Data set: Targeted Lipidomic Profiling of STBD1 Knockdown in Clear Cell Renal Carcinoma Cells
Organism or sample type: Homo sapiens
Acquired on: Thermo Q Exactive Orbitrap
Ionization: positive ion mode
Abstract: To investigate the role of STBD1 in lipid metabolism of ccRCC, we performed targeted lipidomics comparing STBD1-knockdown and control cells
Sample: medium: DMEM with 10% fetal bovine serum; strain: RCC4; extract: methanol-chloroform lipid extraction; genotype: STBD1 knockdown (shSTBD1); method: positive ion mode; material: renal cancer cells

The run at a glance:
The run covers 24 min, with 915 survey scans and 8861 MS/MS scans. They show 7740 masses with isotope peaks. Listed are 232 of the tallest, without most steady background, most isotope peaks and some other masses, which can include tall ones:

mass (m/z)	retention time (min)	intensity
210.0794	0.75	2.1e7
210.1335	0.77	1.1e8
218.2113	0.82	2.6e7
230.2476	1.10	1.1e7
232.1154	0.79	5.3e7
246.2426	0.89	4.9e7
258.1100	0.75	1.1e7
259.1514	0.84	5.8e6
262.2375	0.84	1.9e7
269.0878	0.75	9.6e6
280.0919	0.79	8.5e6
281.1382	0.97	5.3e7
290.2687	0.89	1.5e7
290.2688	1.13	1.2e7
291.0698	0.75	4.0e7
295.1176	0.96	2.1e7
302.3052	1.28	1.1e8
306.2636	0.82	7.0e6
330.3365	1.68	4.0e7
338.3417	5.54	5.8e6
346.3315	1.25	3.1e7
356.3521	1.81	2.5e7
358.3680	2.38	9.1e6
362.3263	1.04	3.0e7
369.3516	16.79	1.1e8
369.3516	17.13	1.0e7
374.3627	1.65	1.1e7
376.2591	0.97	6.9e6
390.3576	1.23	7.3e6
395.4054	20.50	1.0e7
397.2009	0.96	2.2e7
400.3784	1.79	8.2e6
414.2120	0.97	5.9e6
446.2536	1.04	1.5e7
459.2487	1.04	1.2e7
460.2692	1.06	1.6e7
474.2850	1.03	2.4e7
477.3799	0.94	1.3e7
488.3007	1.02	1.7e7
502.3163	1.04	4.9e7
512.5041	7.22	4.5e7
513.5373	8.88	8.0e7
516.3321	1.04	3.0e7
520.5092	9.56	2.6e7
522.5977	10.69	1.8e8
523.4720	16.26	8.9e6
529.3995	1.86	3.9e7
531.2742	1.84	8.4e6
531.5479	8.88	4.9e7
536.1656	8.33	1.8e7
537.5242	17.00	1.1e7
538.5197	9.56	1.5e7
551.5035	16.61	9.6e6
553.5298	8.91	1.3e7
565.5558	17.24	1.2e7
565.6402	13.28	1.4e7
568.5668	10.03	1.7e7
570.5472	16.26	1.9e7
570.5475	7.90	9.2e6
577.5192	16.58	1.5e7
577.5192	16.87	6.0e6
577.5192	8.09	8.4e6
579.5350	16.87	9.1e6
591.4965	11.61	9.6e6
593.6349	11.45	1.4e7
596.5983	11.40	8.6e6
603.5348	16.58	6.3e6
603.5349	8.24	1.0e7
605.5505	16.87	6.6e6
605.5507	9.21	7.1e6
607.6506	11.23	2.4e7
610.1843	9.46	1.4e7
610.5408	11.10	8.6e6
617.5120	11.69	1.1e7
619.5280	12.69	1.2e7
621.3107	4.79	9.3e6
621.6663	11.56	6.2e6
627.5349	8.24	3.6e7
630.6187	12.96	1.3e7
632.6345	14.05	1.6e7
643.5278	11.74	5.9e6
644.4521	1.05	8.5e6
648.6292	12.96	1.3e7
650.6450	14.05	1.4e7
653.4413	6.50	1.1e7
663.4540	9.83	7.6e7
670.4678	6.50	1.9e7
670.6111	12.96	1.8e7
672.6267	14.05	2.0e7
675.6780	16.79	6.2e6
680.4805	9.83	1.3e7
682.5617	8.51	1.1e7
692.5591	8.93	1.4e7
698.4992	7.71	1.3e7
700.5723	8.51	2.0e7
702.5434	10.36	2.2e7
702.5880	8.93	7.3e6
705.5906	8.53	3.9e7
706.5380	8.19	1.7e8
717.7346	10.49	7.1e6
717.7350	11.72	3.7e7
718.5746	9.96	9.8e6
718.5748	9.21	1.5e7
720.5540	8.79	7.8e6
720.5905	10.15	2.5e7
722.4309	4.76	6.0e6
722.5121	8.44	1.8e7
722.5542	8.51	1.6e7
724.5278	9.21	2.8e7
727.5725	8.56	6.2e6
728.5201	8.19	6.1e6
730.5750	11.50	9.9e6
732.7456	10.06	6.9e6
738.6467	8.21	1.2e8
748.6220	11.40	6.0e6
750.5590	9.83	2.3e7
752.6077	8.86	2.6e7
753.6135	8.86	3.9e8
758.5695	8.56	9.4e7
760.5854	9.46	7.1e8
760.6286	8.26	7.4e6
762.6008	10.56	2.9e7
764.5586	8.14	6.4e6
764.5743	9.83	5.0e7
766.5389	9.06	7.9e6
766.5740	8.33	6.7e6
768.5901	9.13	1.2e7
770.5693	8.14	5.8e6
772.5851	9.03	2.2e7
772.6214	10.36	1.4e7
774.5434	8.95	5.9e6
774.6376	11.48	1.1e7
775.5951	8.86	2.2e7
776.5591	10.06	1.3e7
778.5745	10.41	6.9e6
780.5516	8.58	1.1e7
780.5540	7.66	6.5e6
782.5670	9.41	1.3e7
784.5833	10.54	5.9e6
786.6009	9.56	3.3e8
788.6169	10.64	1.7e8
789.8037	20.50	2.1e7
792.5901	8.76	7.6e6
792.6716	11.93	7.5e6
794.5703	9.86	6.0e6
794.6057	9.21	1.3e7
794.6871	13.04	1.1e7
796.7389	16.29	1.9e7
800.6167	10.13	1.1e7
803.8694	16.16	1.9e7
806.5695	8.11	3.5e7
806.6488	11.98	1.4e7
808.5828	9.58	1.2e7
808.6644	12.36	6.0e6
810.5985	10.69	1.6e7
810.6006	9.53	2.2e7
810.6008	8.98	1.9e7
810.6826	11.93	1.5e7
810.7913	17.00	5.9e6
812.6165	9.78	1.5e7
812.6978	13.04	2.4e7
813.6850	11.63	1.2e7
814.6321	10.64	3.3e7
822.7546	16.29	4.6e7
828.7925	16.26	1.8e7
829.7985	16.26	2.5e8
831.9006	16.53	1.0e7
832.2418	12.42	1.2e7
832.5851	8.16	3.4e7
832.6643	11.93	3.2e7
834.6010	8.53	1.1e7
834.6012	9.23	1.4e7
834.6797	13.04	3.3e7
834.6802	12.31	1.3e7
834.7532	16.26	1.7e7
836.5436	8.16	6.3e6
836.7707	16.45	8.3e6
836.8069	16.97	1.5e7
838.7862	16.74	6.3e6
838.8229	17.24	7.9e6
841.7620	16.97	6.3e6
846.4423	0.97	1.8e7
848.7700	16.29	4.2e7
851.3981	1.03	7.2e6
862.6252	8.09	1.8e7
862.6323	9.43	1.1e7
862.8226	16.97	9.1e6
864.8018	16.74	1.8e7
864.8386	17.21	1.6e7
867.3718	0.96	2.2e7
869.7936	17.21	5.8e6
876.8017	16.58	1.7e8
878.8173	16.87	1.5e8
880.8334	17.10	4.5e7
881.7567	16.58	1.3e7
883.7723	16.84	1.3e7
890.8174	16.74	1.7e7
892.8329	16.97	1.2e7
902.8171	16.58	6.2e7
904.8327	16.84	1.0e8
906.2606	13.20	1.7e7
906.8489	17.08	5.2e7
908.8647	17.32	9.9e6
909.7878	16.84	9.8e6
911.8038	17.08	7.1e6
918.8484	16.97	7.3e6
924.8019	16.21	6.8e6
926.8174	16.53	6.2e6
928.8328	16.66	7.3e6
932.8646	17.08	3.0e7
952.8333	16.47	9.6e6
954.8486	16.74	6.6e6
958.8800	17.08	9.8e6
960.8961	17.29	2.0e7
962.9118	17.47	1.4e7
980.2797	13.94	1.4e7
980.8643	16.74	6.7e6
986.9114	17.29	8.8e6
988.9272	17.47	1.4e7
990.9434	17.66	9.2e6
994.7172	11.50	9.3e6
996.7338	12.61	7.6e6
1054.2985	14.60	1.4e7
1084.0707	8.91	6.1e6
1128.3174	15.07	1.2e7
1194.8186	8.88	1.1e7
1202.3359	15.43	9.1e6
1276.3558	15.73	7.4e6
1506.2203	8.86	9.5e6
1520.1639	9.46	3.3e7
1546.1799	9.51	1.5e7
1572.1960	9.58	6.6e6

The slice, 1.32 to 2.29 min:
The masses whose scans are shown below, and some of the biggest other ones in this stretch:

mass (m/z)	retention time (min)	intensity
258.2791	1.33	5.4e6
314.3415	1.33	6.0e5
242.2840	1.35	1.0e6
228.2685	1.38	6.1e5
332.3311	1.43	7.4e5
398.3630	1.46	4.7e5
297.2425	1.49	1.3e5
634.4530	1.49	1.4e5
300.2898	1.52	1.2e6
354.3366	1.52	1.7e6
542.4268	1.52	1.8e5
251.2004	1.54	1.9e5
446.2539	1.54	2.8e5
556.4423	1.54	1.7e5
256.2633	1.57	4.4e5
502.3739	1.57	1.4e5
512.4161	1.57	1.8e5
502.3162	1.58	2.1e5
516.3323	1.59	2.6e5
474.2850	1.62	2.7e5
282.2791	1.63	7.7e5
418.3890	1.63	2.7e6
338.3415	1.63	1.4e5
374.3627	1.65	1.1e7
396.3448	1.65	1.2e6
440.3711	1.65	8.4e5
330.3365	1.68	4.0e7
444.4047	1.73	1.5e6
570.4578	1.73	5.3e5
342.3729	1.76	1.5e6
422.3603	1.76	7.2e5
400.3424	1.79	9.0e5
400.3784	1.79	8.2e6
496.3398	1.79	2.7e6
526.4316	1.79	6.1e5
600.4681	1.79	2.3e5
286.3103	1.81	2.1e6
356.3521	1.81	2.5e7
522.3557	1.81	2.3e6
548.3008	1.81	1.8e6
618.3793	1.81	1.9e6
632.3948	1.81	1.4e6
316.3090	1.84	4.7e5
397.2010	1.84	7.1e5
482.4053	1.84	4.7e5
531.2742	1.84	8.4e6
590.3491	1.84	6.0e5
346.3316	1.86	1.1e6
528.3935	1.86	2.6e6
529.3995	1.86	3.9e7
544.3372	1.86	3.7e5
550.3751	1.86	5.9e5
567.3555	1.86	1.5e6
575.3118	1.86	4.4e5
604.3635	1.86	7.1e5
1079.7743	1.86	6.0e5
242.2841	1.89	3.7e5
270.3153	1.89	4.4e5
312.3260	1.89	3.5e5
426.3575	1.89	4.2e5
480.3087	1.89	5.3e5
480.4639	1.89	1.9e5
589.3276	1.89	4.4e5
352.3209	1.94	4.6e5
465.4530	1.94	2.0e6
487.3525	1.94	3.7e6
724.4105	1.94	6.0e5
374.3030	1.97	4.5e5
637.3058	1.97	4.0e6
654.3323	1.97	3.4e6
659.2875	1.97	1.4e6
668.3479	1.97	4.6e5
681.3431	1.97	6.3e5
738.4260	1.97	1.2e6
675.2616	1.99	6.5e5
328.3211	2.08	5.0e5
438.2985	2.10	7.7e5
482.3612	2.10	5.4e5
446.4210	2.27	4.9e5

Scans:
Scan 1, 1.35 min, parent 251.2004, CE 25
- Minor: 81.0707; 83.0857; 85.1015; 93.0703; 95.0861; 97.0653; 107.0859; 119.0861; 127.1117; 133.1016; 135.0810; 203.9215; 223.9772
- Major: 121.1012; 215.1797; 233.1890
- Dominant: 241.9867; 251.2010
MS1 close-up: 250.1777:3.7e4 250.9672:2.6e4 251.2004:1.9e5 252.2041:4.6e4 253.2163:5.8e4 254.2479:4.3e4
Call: Neutral losses: 2 H2O to 215.1797. The ion is C16H27O2+. Confidence 0.91.

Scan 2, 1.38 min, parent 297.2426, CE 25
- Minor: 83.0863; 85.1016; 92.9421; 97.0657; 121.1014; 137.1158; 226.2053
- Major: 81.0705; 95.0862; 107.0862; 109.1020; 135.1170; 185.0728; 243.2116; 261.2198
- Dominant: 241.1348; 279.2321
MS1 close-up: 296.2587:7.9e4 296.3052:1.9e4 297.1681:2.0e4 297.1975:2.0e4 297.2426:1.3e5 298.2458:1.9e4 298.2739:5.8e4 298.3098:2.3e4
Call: Neutral losses: H2O to 279.2321, 3 H2O to 243.2116. The ion is C18H33O3+.

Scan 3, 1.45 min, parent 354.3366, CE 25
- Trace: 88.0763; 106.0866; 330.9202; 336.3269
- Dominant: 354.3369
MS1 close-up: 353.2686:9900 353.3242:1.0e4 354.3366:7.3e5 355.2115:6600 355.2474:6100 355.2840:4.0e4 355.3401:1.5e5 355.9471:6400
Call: The ion is C22H44NO2+. Confidence 0.99.

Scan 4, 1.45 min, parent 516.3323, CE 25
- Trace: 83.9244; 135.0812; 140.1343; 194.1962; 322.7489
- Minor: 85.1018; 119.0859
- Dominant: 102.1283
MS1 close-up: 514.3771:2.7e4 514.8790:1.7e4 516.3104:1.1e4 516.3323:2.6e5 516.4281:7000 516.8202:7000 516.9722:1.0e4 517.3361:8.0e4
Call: Formula only (level 4): ion C30H46NO6+; adduct uncertain.

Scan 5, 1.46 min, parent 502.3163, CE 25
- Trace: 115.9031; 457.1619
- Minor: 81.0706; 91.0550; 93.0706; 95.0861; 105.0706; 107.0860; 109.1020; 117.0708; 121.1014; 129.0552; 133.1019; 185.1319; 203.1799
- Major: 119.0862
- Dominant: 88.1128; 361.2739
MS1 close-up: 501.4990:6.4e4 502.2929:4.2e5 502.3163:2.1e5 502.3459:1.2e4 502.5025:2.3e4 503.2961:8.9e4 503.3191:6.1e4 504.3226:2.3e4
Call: Tentative composition C29H44NO6+. The call may need more than this one scan. Confidence 0.75. The spectrum may be mixed.

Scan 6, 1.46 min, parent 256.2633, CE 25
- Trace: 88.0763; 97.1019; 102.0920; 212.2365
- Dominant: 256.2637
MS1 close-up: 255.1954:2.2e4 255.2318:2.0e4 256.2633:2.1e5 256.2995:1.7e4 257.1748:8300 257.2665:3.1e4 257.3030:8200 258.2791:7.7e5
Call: The ion is C16H34NO+. Confidence 0.99.
Chance of each structure for C16H35NO2 [M+H-H2O]+:
- 22% Lauryldiethanolamine, CCCCCCCCCCCCN(CCO)CCO
- 78% none of these

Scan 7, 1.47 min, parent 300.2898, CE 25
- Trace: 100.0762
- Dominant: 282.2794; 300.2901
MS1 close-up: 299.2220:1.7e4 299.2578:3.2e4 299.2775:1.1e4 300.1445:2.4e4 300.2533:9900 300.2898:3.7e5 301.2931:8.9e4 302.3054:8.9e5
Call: Neutral losses: H2O to 282.2794. The ion is C18H38NO2+.

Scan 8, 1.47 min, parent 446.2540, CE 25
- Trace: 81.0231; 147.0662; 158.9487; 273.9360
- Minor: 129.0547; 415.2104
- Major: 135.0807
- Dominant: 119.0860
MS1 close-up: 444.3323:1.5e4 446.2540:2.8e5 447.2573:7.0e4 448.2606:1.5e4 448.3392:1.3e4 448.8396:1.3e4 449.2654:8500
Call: The ion is C25H36NO6+. Confidence 1.00.

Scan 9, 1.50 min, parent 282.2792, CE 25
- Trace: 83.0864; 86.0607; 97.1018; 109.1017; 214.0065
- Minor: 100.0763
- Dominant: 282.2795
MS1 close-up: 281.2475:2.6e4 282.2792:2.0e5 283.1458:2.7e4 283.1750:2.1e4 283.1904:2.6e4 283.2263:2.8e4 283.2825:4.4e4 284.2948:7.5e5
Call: The ion is C18H36NO+. Confidence 0.99.

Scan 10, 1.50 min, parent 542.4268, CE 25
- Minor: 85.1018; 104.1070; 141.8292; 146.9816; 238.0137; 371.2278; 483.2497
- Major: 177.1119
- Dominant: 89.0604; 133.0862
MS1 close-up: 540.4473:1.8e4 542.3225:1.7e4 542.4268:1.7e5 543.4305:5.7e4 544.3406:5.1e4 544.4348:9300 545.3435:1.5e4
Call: Ion C27H60NO9+, likely [M+NH4]+ of C27H56O9; structure open. Confidence 0.95. Likely class: Organooxygen compounds.
Chance of each structure for C27H56O9 [M+NH4]+:
- 18% CCCCCCCCCCCOCCOCCOCCOCCOCCOCCOCCOCCO
- 10% CCCCCCCCCC(C)OCCOCCOCCOCCOCCOCCOCCOCCO (in silico)
- 4% CCCCCCCCC(CC)OCCOCCOCCOCCOCCOCCOCCOCCO (in silico)
- 68% none of these

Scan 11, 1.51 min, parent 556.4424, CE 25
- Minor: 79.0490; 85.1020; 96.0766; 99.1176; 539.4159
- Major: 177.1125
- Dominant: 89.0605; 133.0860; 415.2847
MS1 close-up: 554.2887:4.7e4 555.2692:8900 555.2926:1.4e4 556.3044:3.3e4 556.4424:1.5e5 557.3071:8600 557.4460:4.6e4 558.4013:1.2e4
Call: [M+NH4]+ of C28H58O9; a weak lead is Octaethylene glycol monododecyl ether, CCCCCCCCCCCCOCCOCCOCCOCCOCCOCCOCCOCCO or something close to it. Confidence 0.52. Likely class: Organooxygen compounds.
Chance of each structure for C28H58O9 [M+NH4]+:
- 43% Octaethylene glycol monododecyl ether, CCCCCCCCCCCCOCCOCCOCCOCCOCCOCCOCCOCCO
- 57% none of these

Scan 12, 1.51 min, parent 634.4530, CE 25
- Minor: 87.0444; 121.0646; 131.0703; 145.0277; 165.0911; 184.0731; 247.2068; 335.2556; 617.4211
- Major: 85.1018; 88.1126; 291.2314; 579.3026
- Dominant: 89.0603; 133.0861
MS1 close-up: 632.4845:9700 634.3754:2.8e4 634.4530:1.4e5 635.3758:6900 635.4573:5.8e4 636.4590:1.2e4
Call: The ion is C33H64NO10+. Confidence 1.00. Likely class: Phenol ethers.

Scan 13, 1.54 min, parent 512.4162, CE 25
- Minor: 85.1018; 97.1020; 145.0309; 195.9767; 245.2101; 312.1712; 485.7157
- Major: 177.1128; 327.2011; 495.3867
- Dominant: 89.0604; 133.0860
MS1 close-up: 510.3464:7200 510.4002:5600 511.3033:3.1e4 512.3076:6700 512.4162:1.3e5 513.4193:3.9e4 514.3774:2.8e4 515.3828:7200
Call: [M+NH4]+ of C26H54O8; a weak lead is Dodecylheptaglycol, CCCCCCCCCCCCOCCOCCOCCOCCOCCOCCOCCO or something close to it. Confidence 0.68. Likely class: Organooxygen compounds.

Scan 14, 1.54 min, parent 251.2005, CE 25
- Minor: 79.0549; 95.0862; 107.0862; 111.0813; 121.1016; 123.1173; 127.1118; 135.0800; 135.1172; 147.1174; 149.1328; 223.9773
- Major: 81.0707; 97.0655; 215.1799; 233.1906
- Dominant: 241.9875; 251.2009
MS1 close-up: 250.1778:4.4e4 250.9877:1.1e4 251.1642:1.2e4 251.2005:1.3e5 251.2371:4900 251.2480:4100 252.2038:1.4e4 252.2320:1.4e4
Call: Neutral losses: H2O to 233.1906, 2 H2O to 215.1799. The ion is C16H27O2+. Confidence 0.91.

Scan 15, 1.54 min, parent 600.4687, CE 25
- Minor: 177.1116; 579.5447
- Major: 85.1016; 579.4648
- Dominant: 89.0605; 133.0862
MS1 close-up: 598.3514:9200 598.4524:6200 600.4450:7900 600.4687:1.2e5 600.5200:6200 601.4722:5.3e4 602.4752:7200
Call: Likely Polidocanol, CCCCCCCCCCCCOCCOCCOCCOCCOCCOCCOCCOCCOCCO or a close isomer (C30H62O10, [M+NH4]+). Confidence 0.83. Likely class: Organooxygen compounds.

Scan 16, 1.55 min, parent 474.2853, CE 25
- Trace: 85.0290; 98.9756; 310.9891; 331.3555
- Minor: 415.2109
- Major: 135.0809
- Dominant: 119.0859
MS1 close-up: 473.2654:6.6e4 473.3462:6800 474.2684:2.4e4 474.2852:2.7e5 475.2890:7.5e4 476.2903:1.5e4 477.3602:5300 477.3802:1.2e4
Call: The ion is C27H40NO6+. Confidence 0.91.

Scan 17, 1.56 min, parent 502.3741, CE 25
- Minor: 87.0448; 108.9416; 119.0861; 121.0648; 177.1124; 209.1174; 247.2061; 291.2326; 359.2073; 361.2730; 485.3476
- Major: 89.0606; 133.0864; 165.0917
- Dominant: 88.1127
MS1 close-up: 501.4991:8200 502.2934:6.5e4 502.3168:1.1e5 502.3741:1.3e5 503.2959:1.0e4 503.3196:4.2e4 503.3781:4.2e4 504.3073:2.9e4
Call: The ion is C27H52NO7+. Confidence 0.97.

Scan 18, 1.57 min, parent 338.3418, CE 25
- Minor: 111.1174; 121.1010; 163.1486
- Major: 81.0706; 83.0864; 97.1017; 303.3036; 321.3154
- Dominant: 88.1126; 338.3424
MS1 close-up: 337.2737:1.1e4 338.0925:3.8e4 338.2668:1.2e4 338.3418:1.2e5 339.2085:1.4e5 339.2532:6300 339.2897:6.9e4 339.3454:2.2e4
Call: Probably FA 22:1 amide, C22H43NO, as [M+H]+. Confidence 0.81.

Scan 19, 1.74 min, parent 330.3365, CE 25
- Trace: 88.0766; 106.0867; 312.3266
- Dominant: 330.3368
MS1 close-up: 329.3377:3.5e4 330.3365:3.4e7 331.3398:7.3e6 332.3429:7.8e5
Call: The ion is C20H44NO2+. Confidence 1.00.

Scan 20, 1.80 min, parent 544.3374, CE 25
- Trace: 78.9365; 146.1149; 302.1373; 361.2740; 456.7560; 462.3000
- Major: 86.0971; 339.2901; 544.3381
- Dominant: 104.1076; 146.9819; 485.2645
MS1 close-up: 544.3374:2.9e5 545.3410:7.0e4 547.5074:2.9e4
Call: The ion is C26H52NNaO7P+. Confidence 1.00.

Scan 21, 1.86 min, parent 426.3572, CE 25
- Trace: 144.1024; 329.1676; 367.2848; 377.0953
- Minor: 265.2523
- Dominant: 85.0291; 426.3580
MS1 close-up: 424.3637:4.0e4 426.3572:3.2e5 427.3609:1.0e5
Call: [M+H]+ of CAR 18:1, C25H47NO4 (rule-based lipid annotation).

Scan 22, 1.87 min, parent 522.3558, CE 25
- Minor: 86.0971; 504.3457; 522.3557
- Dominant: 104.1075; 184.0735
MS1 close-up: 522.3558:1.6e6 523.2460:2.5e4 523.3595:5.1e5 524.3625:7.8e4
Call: lysophosphatidylcholine; LPC 18:1; C26H52NO7P; [M+H]+.

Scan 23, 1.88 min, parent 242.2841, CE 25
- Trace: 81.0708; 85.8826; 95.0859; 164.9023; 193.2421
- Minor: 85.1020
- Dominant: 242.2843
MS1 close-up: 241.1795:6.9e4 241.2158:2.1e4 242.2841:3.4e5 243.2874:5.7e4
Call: The ion is C16H36N+. Confidence 1.00. Likely class: Organonitrogen compounds.

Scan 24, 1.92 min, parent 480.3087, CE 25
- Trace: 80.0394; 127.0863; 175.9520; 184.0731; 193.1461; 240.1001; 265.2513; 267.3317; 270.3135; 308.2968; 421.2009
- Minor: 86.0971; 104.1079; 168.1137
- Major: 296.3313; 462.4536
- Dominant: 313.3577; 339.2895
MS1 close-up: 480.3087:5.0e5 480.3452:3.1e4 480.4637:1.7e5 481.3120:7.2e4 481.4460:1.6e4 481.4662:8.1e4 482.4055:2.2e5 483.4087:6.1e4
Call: lysophosphatidylethanolamine; LPE 18:1; C23H46NO7P; [M+H]+.

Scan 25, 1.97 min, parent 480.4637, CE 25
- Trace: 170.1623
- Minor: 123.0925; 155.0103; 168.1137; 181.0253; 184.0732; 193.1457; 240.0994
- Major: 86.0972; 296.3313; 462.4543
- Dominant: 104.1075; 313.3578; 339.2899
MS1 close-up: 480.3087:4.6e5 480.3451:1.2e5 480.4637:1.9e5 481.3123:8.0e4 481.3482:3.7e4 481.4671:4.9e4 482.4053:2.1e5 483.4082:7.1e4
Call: Neutral losses: H2O to 462.4543. By mass alone: 168.1137 C8H14N3O+, 123.0925 C7H11N2+, 104.1075 C5H14NO+, 86.0972 C5H12N+. Commonly read as 104.1075 (choline), though other structures fit. Formula: undetermined. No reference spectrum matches. The spectrum may be mixed.

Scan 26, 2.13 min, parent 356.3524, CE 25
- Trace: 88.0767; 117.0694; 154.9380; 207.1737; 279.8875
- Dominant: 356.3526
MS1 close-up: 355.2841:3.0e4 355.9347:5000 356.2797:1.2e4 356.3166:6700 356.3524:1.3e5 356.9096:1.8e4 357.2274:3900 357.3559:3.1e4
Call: Tentative composition C22H46NO2+.

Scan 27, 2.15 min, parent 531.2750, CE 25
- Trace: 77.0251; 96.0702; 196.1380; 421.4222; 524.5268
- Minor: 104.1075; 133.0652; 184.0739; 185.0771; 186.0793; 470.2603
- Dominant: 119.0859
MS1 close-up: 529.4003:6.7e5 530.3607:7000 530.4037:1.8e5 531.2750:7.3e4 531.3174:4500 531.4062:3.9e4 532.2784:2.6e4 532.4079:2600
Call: By mass alone: 119.0859 C9H11+, 104.1075 C5H14NO+. Formula: undetermined. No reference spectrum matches.

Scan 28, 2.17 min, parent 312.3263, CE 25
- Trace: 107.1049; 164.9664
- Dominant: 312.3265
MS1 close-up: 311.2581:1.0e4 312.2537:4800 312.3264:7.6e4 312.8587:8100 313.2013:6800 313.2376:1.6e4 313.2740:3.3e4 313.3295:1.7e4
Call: Tentative composition C20H42NO+. This scan alone may not settle the call.

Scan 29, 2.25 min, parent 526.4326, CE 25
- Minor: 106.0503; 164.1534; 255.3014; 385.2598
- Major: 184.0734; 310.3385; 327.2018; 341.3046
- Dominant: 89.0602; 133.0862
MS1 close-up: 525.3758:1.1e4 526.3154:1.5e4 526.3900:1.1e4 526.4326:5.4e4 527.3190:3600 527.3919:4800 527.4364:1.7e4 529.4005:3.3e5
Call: Ion C27H60NO8+, likely [M+NH4]+ of C27H56O8; structure open. Confidence 0.74.
Chance of each structure for C27H56O8 [M+NH4]+:
- 22% CCCCCCCCCCCCCOCCOCCOCCOCCOCCOCCOCCO
- 6% CCCCCCCCCCCC(C)OCCOCCOCCOCCOCCOCCOCCO (in silico)
- 4% CC(C)CCCCCCCCCCOCCOCCOCCOCCOCCOCCOCCO
- 68% none of these

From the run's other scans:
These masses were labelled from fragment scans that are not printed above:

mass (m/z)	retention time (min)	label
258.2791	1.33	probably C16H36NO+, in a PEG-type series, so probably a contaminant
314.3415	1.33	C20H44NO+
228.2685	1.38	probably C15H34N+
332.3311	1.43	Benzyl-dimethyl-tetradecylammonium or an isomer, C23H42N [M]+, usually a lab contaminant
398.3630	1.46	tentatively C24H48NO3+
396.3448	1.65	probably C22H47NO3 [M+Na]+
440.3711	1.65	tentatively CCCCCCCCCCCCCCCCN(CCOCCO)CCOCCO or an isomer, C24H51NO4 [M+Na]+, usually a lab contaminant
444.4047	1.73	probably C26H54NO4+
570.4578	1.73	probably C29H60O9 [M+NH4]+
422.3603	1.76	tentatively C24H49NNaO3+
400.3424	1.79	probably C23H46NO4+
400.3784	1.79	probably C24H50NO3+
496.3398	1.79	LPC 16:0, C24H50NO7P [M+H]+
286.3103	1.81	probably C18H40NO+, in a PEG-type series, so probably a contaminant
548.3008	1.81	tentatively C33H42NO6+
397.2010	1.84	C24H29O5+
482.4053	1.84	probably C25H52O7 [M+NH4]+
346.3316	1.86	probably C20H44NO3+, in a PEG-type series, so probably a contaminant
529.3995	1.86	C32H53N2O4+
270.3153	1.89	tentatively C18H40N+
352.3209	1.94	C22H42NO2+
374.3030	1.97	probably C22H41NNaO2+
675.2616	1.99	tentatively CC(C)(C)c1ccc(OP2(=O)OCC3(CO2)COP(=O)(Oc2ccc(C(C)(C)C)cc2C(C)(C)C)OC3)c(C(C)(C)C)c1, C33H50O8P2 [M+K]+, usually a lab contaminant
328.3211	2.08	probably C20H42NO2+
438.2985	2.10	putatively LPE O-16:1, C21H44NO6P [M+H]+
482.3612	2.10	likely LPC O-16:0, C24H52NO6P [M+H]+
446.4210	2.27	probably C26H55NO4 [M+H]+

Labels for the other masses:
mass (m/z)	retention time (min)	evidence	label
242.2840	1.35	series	likely an ethoxylated polymer, one of a series 44.026 Da apart in neutral mass
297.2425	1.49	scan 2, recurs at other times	probably C18H33O3+ (perhaps background, or a peak's tail)
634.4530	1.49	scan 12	C33H64NO10+
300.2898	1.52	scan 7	probably C18H38NO2+
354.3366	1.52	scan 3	C22H44NO2+
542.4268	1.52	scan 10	probably C27H56O9 [M+NH4]+
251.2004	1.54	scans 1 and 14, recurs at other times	C16H27O2+ (perhaps background, or a peak's tail)
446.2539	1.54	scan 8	C25H36NO6+
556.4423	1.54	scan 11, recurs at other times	tentatively Octaethylene glycol monododecyl ether or an isomer, C28H58O9 [M+NH4]+, usually a lab contaminant (perhaps background, or a peak's tail)
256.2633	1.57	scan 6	C16H34NO+
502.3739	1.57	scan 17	C27H52NO7+
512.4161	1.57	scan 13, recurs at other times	tentatively Dodecylheptaglycol or an isomer, C26H54O8 [M+NH4]+, usually a lab contaminant (perhaps background, or a peak's tail)
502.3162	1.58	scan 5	tentatively C29H44NO6+ (the spectrum may be mixed)
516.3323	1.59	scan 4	C30H46NO6+
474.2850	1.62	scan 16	C27H40NO6+
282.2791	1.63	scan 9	C18H36NO+
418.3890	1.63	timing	probably [M+H]+ of the molecule that gives 440.3711 (tentatively CCCCCCCCCCCCCCCCN(CCOCCO)CCOCCO or an isomer), usually a lab contaminant
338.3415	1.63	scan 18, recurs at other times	likely FA 22:1 amide, C22H43NO [M+H]+, usually a lab contaminant (perhaps background, or a peak's tail)
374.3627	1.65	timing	probably [M+H]+ of the molecule that gives 396.3448 (C22H47NO3)
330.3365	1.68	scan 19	C20H44NO2+, in a PEG-type series, so probably a contaminant
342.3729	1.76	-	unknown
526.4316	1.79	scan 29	probably C27H56O8 [M+NH4]+
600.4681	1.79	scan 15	likely Polidocanol or an isomer, C30H62O10 [M+NH4]+, usually a lab contaminant
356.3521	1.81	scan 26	tentatively C22H46NO2+
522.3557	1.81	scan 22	LPC 18:1, C26H52NO7P [M+H]+
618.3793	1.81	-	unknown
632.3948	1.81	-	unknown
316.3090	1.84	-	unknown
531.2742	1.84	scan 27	unknown
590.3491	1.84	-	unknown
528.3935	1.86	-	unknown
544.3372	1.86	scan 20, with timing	probably [M+Na]+ of the molecule that gives 522.3557 (LPC 18:1)
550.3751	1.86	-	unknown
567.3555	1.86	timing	probably [M+K]+ of the molecule that gives 529.3995 (C32H52N2O4)
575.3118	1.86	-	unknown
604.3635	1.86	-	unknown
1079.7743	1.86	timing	probably [2M+Na]+ of the molecule that gives 529.3995 (C32H52N2O4)
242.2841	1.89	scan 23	C16H36N+
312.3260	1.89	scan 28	tentatively C20H42NO+
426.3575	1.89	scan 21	CAR 18:1, C25H47NO4 [M+H]+
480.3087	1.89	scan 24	LPE 18:1, C23H46NO7P [M+H]+
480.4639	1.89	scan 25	unknown
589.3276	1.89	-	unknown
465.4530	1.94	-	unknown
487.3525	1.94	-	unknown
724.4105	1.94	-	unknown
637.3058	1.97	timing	probably [M+H]+ of the molecule that gives 675.2616 (C33H50O8P2), usually a lab contaminant
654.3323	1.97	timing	probably [M+NH4]+ of the molecule that gives 675.2616 (C33H50O8P2), usually a lab contaminant
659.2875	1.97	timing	probably [M+Na]+ of the molecule that gives 675.2616 (C33H50O8P2), usually a lab contaminant
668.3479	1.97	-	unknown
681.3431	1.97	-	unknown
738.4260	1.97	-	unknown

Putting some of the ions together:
- At 1.65 min, 2 masses probably come from one molecule, tentatively CCCCCCCCCCCCCCCCN(CCOCCO)CCOCCO or an isomer (C24H51NO4), usually a lab contaminant: 440.3711 [M+Na]+ and 418.3890 [M+H]+.
- At 1.65 min, 2 masses probably come from one molecule, C22H47NO3: 396.3448 [M+Na]+ and 374.3627 [M+H]+.
- At 1.81 min, 2 masses probably come from one molecule, LPC 18:1 (C26H52NO7P): 522.3557 [M+H]+ and 544.3372 [M+Na]+.
- At 1.86 min, 3 masses probably come from one molecule, C32H52N2O4: 529.3995 [M+H]+, 567.3555 [M+K]+ and 1079.7743 [2M+Na]+.
- At 1.99 min, 4 masses probably come from one molecule, tentatively CC(C)(C)c1ccc(OP2(=O)OCC3(CO2)COP(=O)(Oc2ccc(C(C)(C)C)cc2C(C)(C)C)OC3)c(C(C)(C)C)c1 (C33H50O8P2), usually a lab contaminant: 675.2616 [M+K]+, 637.3058 [M+H]+, 659.2875 [M+Na]+ and 654.3323 [M+NH4]+.